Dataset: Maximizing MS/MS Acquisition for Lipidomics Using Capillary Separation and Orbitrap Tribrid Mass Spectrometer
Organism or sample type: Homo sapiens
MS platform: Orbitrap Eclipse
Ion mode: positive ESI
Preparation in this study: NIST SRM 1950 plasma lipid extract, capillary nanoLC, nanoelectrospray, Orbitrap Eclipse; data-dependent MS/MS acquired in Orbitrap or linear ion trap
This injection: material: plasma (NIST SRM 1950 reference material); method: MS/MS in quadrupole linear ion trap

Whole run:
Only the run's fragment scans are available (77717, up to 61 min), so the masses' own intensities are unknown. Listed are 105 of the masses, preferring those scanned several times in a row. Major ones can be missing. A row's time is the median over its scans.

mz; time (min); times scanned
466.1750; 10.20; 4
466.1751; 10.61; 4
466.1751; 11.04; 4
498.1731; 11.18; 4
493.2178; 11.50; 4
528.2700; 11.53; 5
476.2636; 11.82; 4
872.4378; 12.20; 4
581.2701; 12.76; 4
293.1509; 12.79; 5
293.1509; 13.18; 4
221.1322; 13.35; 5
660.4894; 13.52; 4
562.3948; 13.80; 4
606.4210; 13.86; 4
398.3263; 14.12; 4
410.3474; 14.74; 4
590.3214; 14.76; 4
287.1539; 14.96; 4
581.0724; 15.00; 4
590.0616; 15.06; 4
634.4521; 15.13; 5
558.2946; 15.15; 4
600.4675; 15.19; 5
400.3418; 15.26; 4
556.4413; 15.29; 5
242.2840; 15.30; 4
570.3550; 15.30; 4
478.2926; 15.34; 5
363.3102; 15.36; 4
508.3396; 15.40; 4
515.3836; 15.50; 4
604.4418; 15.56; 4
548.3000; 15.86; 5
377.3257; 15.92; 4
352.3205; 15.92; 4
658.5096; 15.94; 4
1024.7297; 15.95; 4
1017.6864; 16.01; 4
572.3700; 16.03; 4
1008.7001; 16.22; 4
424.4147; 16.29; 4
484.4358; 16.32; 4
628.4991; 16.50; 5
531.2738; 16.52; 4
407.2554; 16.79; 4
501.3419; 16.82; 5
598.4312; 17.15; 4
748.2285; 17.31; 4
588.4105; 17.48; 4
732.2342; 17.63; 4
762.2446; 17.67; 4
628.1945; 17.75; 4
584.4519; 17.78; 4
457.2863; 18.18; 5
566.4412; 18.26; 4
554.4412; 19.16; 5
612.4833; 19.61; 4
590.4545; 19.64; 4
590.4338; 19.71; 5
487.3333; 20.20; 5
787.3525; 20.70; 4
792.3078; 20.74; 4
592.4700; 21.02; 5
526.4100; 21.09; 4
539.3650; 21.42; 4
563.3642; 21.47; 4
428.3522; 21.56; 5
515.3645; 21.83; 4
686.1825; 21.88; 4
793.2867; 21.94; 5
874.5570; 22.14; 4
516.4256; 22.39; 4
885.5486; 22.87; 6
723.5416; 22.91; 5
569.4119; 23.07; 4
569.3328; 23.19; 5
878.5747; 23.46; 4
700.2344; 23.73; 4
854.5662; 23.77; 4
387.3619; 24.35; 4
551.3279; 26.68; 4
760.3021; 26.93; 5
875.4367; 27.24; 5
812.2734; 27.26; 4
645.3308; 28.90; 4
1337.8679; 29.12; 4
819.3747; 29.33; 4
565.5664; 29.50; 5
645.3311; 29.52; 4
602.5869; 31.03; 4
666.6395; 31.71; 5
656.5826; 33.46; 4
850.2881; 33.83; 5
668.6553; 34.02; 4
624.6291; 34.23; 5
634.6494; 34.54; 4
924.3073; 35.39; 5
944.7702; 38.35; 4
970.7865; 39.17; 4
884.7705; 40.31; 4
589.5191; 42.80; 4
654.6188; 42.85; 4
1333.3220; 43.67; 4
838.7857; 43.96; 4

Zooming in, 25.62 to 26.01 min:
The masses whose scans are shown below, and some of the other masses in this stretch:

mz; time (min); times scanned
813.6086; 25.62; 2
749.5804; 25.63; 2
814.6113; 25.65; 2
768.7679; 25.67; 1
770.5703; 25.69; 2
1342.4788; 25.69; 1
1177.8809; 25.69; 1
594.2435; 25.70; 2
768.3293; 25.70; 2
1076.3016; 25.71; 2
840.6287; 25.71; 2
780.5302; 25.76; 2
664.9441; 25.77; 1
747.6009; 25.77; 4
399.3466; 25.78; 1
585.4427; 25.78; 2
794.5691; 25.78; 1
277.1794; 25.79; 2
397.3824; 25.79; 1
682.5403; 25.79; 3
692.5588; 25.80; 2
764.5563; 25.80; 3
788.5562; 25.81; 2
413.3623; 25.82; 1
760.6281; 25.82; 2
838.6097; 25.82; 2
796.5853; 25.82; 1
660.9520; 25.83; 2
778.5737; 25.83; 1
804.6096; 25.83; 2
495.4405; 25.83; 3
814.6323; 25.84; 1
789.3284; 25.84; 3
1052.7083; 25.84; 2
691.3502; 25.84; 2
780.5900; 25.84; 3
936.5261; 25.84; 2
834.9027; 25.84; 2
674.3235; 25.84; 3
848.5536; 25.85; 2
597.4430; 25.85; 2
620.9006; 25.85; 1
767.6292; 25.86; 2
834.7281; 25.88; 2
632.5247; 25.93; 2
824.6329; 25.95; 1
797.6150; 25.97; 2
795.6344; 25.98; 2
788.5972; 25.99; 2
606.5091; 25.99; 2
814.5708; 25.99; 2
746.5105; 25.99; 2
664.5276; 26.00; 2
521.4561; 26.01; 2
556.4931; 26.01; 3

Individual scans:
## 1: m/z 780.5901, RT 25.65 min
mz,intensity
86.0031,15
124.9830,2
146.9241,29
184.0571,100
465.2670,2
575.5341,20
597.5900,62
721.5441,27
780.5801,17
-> Best ion formula, uncertain: C45H83NO7P+.

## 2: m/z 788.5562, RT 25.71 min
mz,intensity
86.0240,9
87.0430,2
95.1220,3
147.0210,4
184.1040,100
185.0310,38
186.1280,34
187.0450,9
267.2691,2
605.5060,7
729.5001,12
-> Best ion formula, uncertain: C44H80NNaO7P+. A better scan would help confirm this. Much of the strong signal is not assigned to this ion.

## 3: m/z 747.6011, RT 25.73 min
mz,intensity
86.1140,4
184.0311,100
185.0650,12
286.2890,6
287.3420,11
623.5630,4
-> Tentatively the lipid SM 36:1;O3 (C41H83N2O7P, [M+H]+). A better scan would help confirm this. Estimated probability 0.69.

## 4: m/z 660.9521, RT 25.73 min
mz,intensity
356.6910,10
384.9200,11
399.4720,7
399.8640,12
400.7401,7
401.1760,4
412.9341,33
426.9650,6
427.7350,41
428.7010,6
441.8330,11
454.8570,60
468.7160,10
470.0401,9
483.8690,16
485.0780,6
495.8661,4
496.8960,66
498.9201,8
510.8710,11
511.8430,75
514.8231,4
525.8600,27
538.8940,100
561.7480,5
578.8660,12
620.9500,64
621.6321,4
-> Reads as inorganic or metal-containing ion. Estimated probability 0.65.

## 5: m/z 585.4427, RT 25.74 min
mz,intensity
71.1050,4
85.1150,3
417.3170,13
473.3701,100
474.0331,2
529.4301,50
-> Best ion formula, uncertain: C37H62O3P+. A better scan would help confirm this. Much of the strong signal is not assigned to this ion.

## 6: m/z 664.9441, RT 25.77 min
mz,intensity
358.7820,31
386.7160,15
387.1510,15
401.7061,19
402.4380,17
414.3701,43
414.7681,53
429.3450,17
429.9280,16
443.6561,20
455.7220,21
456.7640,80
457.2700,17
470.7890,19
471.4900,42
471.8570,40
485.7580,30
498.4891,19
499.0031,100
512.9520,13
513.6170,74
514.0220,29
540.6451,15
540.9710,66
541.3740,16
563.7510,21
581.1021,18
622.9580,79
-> Reads as inorganic or metal-containing ion. Estimated probability 0.65.

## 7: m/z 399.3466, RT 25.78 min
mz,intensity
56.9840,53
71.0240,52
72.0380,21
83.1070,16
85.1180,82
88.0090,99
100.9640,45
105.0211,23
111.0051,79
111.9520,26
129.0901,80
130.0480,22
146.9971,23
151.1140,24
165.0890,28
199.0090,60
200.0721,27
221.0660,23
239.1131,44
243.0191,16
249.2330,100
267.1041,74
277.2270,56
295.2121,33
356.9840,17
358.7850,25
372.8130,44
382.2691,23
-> Best ion formula, uncertain: C24H47O4+. Much of the strong signal is not assigned to this ion.

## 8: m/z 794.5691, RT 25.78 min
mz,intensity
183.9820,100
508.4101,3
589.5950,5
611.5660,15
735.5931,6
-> Best ion formula, uncertain: C45H81NO8P+. Much of the strong signal is not assigned to this ion.

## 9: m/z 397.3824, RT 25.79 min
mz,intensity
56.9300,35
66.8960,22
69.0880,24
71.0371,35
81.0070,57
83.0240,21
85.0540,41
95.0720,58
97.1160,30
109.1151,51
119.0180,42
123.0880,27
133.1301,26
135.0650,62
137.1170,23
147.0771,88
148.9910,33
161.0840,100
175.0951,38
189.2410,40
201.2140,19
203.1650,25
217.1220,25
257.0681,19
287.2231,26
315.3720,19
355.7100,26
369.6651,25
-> Unassigned.

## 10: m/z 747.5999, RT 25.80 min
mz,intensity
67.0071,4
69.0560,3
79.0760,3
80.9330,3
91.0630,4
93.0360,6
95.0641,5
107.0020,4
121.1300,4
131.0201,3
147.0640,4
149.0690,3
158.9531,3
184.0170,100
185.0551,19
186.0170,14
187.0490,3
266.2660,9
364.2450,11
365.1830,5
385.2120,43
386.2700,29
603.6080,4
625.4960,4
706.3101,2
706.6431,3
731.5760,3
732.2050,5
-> Best ion formula, uncertain: C41H84N2O7P+. A better scan would help confirm this.

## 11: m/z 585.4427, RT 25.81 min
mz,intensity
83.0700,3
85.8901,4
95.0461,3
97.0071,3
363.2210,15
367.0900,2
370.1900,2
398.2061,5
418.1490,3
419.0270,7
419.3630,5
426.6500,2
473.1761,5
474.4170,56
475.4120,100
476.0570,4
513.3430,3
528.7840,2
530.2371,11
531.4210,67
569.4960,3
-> Best ion formula, uncertain: C37H62O3P+. A better scan would help confirm this.

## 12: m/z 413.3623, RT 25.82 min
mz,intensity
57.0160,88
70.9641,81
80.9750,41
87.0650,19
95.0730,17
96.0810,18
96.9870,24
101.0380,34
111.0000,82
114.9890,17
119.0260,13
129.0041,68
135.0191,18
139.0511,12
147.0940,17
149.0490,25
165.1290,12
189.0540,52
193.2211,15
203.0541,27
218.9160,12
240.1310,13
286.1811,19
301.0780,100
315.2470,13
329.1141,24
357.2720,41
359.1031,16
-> No annotation.

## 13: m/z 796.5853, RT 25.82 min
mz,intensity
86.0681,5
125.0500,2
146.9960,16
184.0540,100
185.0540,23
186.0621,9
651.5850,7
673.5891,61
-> Best ion formula, uncertain: C45H83NO8P+. Much of the strong signal is not assigned to this ion.

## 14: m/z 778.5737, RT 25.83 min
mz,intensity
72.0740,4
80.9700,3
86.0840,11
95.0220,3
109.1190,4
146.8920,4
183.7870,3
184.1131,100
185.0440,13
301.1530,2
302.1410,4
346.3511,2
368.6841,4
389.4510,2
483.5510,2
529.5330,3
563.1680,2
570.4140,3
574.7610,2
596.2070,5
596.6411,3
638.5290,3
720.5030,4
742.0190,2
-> Best ion formula, uncertain: C45H81NO7P+. A better scan would help confirm this.

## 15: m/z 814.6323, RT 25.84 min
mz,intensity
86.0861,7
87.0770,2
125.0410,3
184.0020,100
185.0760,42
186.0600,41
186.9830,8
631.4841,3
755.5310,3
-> Ion C46H89NO8P+, likely [M+H]+ of C46H88NO8P; structure open. Estimated probability 0.74.

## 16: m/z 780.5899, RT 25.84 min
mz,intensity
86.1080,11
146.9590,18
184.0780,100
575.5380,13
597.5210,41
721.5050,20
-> Best ion formula, uncertain: C45H83NO7P+. A better scan would help confirm this. Much of the strong signal is not assigned to this ion.

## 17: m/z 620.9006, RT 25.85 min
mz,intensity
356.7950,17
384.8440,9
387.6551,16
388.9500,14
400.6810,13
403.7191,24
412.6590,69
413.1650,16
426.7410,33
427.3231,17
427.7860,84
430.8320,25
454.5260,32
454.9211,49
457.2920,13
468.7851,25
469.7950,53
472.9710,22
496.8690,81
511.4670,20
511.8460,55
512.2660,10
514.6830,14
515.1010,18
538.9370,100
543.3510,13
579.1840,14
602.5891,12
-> Reads as inorganic or metal-containing ion. Estimated probability 0.65.

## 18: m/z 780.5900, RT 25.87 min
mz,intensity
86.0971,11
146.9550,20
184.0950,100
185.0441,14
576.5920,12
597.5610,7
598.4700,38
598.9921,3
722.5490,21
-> Best ion formula, uncertain: C45H83NO7P+.

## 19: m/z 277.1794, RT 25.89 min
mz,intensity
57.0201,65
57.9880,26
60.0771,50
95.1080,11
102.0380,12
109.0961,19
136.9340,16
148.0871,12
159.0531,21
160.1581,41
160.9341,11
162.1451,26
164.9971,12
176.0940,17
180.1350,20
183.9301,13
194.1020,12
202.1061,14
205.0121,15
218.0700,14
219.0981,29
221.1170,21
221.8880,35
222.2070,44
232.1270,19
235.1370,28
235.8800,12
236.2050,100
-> Losses from the precursor: C4H8 to 221.1170.

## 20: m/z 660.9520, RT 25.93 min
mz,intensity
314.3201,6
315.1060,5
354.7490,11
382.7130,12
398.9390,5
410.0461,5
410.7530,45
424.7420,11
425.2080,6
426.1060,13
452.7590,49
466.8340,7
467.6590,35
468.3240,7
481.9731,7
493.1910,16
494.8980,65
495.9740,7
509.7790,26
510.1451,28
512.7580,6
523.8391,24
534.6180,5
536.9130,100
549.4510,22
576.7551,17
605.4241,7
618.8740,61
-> Reads as inorganic or metal-containing ion. Estimated probability 0.65.

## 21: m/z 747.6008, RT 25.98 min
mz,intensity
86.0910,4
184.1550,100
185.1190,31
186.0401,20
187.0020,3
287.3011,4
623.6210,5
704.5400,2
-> Best ion formula, uncertain: C41H84N2O7P+. A better scan would help confirm this. Much of the strong signal is not assigned to this ion.

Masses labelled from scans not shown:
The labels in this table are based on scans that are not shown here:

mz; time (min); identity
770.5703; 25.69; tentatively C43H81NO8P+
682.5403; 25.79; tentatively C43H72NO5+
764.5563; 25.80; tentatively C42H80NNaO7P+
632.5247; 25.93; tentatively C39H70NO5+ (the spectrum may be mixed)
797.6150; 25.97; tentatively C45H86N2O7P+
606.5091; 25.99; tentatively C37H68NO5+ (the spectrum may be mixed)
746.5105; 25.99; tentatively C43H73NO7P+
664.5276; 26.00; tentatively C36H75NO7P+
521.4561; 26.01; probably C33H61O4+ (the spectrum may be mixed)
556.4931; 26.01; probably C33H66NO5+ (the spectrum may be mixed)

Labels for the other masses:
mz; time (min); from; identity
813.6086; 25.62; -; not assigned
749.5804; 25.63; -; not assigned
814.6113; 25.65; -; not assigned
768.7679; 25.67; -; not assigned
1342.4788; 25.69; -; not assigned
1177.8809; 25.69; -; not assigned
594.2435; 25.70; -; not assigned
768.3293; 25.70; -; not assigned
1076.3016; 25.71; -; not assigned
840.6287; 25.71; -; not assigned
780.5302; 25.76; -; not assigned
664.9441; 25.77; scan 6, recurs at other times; probably an inorganic or metal-containing ion (perhaps background, or a peak's tail)
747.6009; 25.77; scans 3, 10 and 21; tentatively SM 36:1;O3, C41H83N2O7P [M+H]+
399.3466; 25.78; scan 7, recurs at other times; tentatively C24H47O4+ (the spectrum may be mixed) (perhaps background, or a peak's tail)
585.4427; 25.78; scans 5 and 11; tentatively C37H62O3P+ (the spectrum may be mixed)
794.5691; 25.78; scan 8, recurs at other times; tentatively C45H81NO8P+ (the spectrum may be mixed) (perhaps background, or a peak's tail)
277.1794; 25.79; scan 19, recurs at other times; not assigned (perhaps background, or a peak's tail)
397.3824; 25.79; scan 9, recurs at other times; not assigned (perhaps background, or a peak's tail)
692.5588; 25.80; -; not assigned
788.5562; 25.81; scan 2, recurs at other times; tentatively C44H80NNaO7P+ (the spectrum may be mixed) (perhaps background, or a peak's tail)
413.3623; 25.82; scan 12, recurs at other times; not assigned (perhaps background, or a peak's tail)
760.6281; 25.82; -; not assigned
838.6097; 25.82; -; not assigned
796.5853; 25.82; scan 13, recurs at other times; tentatively C45H83NO8P+ (the spectrum may be mixed) (perhaps background, or a peak's tail)
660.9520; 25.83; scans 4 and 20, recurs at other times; probably an inorganic or metal-containing ion (perhaps background, or a peak's tail)
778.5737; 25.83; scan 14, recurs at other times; tentatively C45H81NO7P+ (perhaps background, or a peak's tail)
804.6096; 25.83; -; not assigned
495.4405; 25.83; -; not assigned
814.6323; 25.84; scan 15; probably C46H88NO8P [M+H]+
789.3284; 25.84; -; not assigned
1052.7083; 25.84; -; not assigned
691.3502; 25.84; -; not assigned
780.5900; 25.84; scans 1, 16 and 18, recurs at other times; tentatively C45H83NO7P+ (perhaps background, or a peak's tail)
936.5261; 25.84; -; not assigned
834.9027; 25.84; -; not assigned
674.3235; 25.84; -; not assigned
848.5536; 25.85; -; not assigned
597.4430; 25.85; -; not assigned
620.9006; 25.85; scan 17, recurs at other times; probably an inorganic or metal-containing ion (perhaps background, or a peak's tail)
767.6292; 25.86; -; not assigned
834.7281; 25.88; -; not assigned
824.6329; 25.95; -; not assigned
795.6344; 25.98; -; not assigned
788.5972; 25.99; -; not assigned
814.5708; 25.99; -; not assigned